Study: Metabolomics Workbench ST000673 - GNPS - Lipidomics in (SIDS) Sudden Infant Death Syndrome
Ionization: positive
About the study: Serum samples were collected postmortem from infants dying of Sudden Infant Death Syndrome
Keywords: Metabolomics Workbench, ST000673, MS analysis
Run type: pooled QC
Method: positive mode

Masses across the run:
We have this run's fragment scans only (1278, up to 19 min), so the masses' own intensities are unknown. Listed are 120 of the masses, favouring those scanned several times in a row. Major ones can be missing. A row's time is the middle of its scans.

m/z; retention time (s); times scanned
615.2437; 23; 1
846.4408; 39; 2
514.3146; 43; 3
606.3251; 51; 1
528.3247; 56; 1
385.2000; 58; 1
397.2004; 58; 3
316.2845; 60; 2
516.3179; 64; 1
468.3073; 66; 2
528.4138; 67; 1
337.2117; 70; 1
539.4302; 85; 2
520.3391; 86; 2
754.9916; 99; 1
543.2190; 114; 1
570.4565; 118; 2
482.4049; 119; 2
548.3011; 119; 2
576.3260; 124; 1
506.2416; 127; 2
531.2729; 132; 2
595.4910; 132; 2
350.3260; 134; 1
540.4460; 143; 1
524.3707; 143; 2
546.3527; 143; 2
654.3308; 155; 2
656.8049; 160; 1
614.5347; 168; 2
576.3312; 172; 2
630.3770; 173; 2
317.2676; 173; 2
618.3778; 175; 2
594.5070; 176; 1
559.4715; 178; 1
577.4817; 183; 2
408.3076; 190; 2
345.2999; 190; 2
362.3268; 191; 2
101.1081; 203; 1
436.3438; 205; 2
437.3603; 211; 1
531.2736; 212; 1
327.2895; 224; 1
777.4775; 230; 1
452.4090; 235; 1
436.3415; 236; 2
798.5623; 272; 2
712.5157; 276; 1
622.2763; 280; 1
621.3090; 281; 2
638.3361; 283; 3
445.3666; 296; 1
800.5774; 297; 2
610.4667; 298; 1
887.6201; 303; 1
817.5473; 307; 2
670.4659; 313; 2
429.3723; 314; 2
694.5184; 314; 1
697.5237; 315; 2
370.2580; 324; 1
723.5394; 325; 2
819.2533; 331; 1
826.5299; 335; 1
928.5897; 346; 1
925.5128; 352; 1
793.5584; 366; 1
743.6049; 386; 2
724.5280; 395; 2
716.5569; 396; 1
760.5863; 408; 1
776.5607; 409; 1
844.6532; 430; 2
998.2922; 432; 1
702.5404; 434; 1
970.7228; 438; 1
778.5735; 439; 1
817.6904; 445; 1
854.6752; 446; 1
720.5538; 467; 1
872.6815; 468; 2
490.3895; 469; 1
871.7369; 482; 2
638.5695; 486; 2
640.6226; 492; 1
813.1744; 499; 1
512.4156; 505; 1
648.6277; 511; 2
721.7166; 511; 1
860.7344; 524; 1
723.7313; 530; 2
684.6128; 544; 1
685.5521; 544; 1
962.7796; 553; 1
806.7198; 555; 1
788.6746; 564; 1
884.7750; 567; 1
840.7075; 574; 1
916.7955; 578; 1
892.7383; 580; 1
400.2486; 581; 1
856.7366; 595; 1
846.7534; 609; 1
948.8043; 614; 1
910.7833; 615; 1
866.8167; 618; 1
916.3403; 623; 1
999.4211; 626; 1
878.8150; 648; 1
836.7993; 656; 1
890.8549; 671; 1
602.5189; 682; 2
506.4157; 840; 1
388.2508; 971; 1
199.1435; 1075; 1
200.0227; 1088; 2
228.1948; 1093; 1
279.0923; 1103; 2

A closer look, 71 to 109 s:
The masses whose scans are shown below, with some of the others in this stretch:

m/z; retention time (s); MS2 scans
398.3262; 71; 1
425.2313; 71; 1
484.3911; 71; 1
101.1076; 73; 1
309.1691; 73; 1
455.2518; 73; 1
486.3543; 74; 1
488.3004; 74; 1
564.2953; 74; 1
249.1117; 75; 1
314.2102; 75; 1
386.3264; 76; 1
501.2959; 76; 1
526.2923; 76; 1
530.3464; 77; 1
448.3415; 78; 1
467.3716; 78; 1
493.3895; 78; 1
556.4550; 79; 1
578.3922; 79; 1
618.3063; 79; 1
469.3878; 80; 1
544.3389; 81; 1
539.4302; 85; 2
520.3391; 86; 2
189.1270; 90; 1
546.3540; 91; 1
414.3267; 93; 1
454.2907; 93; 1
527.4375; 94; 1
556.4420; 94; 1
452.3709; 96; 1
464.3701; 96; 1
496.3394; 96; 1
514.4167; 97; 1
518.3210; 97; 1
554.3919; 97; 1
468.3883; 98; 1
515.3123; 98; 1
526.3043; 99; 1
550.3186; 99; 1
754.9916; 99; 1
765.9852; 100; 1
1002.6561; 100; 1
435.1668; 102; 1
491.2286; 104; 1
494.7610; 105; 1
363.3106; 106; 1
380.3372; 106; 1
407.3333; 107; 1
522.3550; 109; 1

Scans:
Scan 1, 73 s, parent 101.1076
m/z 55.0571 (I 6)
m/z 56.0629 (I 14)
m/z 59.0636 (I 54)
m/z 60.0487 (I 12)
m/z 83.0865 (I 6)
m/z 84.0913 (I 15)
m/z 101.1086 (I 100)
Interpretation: Tentative composition C5H13N2+. May be an in-source fragment.

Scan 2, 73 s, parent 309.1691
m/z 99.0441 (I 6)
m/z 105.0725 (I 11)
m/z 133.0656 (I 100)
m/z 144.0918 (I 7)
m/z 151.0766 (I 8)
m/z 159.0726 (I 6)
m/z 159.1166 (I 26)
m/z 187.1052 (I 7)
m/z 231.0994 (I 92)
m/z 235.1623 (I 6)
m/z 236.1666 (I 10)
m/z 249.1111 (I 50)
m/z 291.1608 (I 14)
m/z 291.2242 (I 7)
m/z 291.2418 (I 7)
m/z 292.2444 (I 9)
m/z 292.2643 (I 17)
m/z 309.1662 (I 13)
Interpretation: Tentative composition C17H25O5+. This spectrum alone may not be enough to confirm it.
Peaks: 99.0441: C5H7O2+; 133.0656: C9H9O+; 159.1166: C12H15+; 249.1111: C14H17O4+; 291.1608: C17H23O4+; 309.1662: precursor

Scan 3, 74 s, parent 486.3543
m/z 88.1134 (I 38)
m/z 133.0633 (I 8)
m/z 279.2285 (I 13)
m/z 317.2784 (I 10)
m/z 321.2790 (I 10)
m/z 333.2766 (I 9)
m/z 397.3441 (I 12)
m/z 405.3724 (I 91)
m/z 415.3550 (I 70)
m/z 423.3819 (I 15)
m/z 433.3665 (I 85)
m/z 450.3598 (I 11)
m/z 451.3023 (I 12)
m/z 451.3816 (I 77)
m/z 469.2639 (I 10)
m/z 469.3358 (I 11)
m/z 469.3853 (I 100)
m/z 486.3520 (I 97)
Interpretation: No annotation.

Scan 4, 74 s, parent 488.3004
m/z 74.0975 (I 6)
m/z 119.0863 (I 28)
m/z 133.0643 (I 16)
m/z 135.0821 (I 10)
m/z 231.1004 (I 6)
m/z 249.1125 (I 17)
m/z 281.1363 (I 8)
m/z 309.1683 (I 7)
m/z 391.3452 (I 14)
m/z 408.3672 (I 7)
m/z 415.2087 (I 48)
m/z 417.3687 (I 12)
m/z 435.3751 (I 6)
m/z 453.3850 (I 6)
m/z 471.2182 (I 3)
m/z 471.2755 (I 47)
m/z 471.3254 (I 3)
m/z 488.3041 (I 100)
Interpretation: Neutral losses: NH3 to 471.2755. By mass alone: 119.0863 C9H11+.

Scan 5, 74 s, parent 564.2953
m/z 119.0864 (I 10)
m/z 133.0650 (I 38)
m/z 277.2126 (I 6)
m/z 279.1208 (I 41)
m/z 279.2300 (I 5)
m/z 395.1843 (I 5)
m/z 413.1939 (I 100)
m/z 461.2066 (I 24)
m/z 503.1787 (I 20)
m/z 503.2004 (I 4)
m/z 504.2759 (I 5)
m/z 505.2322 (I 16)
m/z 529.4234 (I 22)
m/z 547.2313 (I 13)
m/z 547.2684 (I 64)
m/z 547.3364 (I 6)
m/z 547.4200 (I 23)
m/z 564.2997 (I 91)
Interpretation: Neutral losses: NH3 to 547.2684. By mass alone: 119.0864 C9H11+.

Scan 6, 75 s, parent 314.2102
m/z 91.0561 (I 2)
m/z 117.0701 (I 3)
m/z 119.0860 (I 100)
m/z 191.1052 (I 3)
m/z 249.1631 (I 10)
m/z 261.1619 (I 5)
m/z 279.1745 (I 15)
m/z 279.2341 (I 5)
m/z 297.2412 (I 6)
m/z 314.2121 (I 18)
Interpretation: Ion C20H28NO2+, likely [M+NH4]+ of C20H24O2; structure open.
Peaks: 119.0860: C9H11+; 249.1631: C19H21+; 279.1745: C20H23O+; 314.2121: precursor

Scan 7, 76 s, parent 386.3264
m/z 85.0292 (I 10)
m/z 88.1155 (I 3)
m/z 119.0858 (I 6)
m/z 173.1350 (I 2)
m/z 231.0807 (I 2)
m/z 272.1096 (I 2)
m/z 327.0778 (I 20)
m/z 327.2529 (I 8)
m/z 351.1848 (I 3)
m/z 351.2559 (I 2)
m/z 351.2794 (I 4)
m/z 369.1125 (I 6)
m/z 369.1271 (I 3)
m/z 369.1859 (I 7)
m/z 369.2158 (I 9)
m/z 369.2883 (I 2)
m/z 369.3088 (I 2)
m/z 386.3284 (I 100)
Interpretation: Tentative composition C22H44NO4+.

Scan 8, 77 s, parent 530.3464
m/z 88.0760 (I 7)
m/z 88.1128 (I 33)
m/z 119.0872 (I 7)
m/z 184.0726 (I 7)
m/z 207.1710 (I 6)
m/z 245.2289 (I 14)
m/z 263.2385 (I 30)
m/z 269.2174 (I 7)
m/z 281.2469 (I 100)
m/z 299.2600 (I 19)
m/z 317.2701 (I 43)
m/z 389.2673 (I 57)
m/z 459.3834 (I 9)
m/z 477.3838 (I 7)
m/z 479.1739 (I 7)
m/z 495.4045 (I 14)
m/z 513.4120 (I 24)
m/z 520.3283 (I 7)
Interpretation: By mass alone: 88.1128 C5H14N+, 88.0760 C4H10NO+.

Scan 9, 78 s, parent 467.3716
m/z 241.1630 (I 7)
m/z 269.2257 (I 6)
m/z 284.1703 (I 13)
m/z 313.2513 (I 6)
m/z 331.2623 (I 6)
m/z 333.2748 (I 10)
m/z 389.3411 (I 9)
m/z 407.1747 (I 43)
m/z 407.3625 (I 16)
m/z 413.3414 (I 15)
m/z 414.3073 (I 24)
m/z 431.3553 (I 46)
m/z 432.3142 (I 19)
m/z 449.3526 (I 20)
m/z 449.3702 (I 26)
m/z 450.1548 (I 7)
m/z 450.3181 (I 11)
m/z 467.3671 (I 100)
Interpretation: Neutral losses: 3 H2O to 413.3414.

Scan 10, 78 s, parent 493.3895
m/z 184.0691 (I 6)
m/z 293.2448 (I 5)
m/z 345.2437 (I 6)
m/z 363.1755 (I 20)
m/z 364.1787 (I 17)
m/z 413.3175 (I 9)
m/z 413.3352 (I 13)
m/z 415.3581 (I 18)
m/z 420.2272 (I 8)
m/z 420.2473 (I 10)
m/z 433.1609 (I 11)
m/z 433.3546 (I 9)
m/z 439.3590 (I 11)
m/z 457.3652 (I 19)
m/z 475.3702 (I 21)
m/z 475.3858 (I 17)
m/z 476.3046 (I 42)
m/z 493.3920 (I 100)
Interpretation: Tentative composition C30H53O5+.

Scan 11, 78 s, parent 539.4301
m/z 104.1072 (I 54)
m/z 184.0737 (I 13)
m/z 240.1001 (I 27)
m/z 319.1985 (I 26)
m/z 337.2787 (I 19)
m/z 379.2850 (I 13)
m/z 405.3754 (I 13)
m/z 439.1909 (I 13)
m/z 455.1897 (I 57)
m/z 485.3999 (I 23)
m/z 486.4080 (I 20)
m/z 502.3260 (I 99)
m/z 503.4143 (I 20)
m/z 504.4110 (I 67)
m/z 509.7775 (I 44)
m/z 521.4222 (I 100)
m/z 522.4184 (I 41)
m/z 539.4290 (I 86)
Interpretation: Tentative composition C32H59O6+. A better scan would help confirm this.

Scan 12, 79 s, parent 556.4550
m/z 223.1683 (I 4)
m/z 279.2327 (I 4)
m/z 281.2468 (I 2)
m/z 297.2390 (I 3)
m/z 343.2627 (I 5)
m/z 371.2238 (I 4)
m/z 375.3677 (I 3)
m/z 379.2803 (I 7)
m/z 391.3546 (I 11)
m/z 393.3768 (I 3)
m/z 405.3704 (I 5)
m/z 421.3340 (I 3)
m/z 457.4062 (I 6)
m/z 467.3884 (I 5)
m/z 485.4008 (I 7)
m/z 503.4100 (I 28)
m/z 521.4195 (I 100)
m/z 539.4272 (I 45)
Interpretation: Neutral losses: NH3 to 539.4272, H2O + NH3 to 521.4195.

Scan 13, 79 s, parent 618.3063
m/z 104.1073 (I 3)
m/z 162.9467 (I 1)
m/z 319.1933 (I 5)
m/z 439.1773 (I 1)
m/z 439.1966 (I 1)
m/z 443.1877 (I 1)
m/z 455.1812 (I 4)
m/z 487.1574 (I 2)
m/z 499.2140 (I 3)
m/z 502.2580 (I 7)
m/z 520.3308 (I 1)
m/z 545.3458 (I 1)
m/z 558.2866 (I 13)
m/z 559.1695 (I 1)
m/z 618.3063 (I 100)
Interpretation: Neutral losses: C2H4O2 to 558.2866. By mass alone: 104.1073 C5H14NO+.

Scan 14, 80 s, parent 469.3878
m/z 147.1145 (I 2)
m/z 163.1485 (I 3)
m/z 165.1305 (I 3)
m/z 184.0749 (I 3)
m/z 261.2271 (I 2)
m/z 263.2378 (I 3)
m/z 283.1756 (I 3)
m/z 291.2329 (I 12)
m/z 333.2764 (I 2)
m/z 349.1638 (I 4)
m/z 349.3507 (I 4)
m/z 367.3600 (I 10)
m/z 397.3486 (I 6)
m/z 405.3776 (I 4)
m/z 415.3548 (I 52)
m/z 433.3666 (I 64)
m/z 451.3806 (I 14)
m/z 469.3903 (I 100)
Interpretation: Formula candidates: C28H53O5+, score 0.92. If right, neutral C28H52O5, [M+H]+. Assuming C28H53O5+: fragment formulas: 451.3806 C28H51O4+, 433.3666 C28H49O3+, 415.3548 C28H47O2+, 397.3486 C28H45O+, 263.2378 C18H31O+, 163.1485 C12H19+. Neutral losses: 2 H2O to 433.3666.

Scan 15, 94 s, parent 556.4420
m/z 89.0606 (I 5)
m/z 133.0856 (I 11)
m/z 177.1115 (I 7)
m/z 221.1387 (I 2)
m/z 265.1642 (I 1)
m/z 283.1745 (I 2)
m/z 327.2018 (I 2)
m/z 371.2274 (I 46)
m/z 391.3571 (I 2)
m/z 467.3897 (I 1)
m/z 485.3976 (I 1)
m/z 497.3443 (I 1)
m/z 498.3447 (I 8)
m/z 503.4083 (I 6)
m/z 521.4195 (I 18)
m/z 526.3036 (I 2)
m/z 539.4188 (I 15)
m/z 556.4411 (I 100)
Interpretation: [M+NH4]+ of C28H58O9; a weak lead is Octaethylene glycol monododecyl ether, CCCCCCCCCCCCOCCOCCOCCOCCOCCOCCOCCOCCO or something close to it. Class: Organooxygen compounds.
Peaks: 89.0606: C4H9O2+; 133.0856: C6H13O3+; 177.1115: C8H17O4+; 327.2018: C14H31O8+; 371.2274: C16H35O9+; 556.4411: precursor

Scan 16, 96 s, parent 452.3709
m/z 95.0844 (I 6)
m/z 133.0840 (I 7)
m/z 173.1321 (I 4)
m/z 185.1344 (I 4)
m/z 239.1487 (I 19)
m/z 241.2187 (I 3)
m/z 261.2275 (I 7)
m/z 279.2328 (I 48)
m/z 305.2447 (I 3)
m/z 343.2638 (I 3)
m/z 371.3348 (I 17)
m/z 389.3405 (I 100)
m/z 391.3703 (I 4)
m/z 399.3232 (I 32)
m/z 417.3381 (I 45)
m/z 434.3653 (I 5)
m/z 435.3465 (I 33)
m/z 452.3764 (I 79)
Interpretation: Ion C27H50NO4+, likely [M+NH4]+ of C27H46O4; structure open.
Peaks: 279.2328: C18H31O2+; 389.3405: C26H45O2+; 417.3381: C27H45O3+; 434.3653: C27H48NO3+; 435.3465: C27H47O4+; 452.3764: precursor
Candidates for C27H46O4 [M+NH4]+, with the chance of each: CC(C)CCCC(C)C1CCC2C3CC(=O)OC(C)(CCCCC(=O)O)C3CCC12C, p=0.17; CC(C)CCCC(C)C1CCC2C(CC(=O)O)C(C3(C)CCC(O)CC3=O)CCC12C, p=0.11; none of these, p=0.72

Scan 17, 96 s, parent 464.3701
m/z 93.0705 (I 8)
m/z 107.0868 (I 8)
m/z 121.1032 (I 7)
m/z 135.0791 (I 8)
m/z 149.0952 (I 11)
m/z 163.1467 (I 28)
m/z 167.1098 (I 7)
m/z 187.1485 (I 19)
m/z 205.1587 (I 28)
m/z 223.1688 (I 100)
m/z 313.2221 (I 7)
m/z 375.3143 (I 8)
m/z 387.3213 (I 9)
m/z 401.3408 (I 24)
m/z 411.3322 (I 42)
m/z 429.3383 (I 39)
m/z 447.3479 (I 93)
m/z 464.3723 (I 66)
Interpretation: Tentative composition C28H50NO4+.
Peaks: 93.0705: C7H9+; 149.0952: C10H13O+; 187.1485: C14H19+; 205.1587: C14H21O+; 223.1688: C14H23O2+; 401.3408: C27H45O2+; 429.3383: C28H45O3+; 447.3479: C28H47O4+; 464.3723: precursor

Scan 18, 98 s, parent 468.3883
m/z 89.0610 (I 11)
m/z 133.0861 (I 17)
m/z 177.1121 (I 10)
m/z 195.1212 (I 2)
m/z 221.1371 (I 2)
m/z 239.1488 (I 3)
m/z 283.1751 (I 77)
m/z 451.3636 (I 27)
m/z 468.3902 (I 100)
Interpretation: [M+NH4]+ of C24H50O7; a weak lead is Hexaethylene glycol monododecyl ether, CCCCCCCCCCCCOCCOCCOCCOCCOCCOCCO or something close to it.
Peaks: 239.1488: C10H23O6+; 283.1751: C12H27O7+; 451.3636: C24H51O7+; 468.3902: precursor
Candidates for C24H50O7 [M+NH4]+, with the chance of each: Hexaethylene glycol monododecyl ether, CCCCCCCCCCCCOCCOCCOCCOCCOCCOCCO, p=0.27; CCCCCCCCCCC(C)OCCOCCOCCOCCOCCOCCO (in silico), p=0.04; CCCCCCCC(CCCC)OCCOCCOCCOCCOCCOCCO, p=0.03; none of these, p=0.66

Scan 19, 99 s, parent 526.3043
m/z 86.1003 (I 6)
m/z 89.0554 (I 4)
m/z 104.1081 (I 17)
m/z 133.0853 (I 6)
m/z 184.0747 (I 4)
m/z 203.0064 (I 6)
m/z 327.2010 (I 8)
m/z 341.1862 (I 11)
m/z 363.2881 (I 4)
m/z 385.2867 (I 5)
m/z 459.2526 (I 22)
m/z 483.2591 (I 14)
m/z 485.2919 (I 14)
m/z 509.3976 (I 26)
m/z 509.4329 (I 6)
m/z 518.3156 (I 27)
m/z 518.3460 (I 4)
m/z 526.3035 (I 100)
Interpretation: Neutral losses: C2H8NO4P to 385.2867.

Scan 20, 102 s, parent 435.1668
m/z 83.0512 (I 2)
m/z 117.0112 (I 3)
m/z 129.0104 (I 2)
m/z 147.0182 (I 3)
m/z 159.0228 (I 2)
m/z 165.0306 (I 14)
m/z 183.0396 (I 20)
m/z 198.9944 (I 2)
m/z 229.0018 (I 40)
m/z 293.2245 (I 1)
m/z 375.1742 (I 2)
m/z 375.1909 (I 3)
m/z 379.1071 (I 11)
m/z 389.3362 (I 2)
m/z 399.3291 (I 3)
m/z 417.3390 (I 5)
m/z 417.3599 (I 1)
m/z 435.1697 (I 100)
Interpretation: Tentative composition C28H23N2O3+. May be an in-source fragment.

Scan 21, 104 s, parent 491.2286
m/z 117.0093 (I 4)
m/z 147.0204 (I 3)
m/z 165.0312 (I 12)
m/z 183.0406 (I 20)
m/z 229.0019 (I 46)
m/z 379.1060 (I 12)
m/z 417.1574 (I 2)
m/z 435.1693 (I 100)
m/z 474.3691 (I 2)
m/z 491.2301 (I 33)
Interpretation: Tentative composition C23H41O7P2+.
Peaks: 165.0312: C5H10O4P+; 229.0019: C5H11O6P2+; 379.1060: C15H25O7P2+; 435.1693: C19H33O7P2+; 491.2301: precursor

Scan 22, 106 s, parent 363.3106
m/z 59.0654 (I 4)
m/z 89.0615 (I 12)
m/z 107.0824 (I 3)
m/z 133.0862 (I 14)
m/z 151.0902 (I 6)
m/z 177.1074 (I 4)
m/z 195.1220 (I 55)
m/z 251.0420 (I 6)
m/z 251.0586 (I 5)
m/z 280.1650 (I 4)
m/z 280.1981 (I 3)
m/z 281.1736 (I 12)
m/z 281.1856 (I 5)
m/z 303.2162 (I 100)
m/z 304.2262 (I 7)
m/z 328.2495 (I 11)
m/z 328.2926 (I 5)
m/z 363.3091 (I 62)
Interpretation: Ion C20H43O5+, likely [M+H]+ of C20H42O5; structure open.

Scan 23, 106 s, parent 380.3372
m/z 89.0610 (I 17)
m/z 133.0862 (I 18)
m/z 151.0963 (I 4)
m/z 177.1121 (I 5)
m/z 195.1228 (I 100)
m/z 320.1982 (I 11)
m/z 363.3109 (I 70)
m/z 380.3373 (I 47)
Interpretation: Elutes with scan 22, and the two masses fit one molecule, C20H42O5, as [M+H]+ there and [M+NH4]+ here. [M+NH4]+ of C20H42O5; probably 3,6,9,12-Tetraoxatetracosan-1-ol, CCCCCCCCCCCCOCCOCCOCCOCCO or a near isomer.
Peaks: 195.1228: C8H19O5+; 363.3109: C20H43O5+; 380.3373: precursor

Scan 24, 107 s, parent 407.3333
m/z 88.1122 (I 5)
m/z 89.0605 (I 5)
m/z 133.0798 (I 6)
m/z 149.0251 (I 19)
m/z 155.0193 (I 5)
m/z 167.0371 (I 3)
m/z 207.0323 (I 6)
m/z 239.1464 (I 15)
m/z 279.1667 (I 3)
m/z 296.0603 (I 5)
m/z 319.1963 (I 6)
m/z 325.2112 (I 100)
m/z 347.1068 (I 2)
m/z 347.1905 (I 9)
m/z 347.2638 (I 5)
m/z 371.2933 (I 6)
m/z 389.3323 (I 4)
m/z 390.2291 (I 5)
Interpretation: By mass alone: 89.0605 C4H9O2+, 88.1122 C5H14N+.

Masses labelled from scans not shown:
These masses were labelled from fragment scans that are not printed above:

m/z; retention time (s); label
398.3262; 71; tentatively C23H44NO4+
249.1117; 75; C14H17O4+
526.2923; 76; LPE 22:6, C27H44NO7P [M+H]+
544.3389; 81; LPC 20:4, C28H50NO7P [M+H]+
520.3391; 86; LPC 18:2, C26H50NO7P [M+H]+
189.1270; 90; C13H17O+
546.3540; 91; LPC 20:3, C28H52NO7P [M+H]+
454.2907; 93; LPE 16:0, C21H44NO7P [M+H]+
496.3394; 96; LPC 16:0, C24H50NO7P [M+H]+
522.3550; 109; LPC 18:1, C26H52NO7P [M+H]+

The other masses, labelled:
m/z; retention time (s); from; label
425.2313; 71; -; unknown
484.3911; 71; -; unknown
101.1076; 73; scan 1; tentatively C5H13N2+
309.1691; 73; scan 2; tentatively C17H25O5+
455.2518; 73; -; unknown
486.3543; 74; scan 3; unknown
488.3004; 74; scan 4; unknown
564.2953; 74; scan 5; unknown
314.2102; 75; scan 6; probably C20H24O2 [M+NH4]+
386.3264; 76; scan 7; tentatively C22H44NO4+
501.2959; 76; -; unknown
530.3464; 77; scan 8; unknown
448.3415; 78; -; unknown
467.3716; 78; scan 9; unknown
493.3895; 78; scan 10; tentatively C30H53O5+
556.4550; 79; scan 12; unknown
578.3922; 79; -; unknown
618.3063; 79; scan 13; unknown
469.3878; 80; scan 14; unknown
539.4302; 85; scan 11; tentatively C32H59O6+
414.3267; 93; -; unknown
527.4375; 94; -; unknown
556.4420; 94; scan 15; tentatively Octaethylene glycol monododecyl ether or an isomer, C28H58O9 [M+NH4]+, usually a lab contaminant
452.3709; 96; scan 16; probably C27H46O4 [M+NH4]+
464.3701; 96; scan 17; tentatively C28H50NO4+
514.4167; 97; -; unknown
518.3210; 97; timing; probably [M+Na]+ of the molecule that gives 496.3394 (LPC 16:0)
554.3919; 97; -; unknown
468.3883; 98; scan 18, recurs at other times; tentatively Hexaethylene glycol monododecyl ether or an isomer, C24H50O7 [M+NH4]+, usually a lab contaminant (perhaps background, or a peak's tail)
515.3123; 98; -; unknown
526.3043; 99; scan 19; unknown
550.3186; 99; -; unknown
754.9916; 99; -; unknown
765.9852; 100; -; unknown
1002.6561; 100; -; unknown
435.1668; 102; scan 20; tentatively C28H23N2O3+
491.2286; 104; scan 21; tentatively C23H41O7P2+
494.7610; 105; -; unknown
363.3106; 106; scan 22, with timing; probably [M+H]+ of the molecule that gives 380.3372 (likely 3,6,9,12-Tetraoxatetracosan-1-ol or an isomer), usually a lab contaminant
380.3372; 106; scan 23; likely 3,6,9,12-Tetraoxatetracosan-1-ol or an isomer, C20H42O5 [M+NH4]+, usually a lab contaminant
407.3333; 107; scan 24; unknown

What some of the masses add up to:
- At 96 s, 2 masses probably come from one molecule, LPC 16:0 (C24H50NO7P): 496.3394 [M+H]+ and 518.3210 [M+Na]+.
- At 106 s, 2 masses probably come from one molecule, likely 3,6,9,12-Tetraoxatetracosan-1-ol or an isomer (C20H42O5), usually a lab contaminant: 380.3372 [M+NH4]+ and 363.3106 [M+H]+.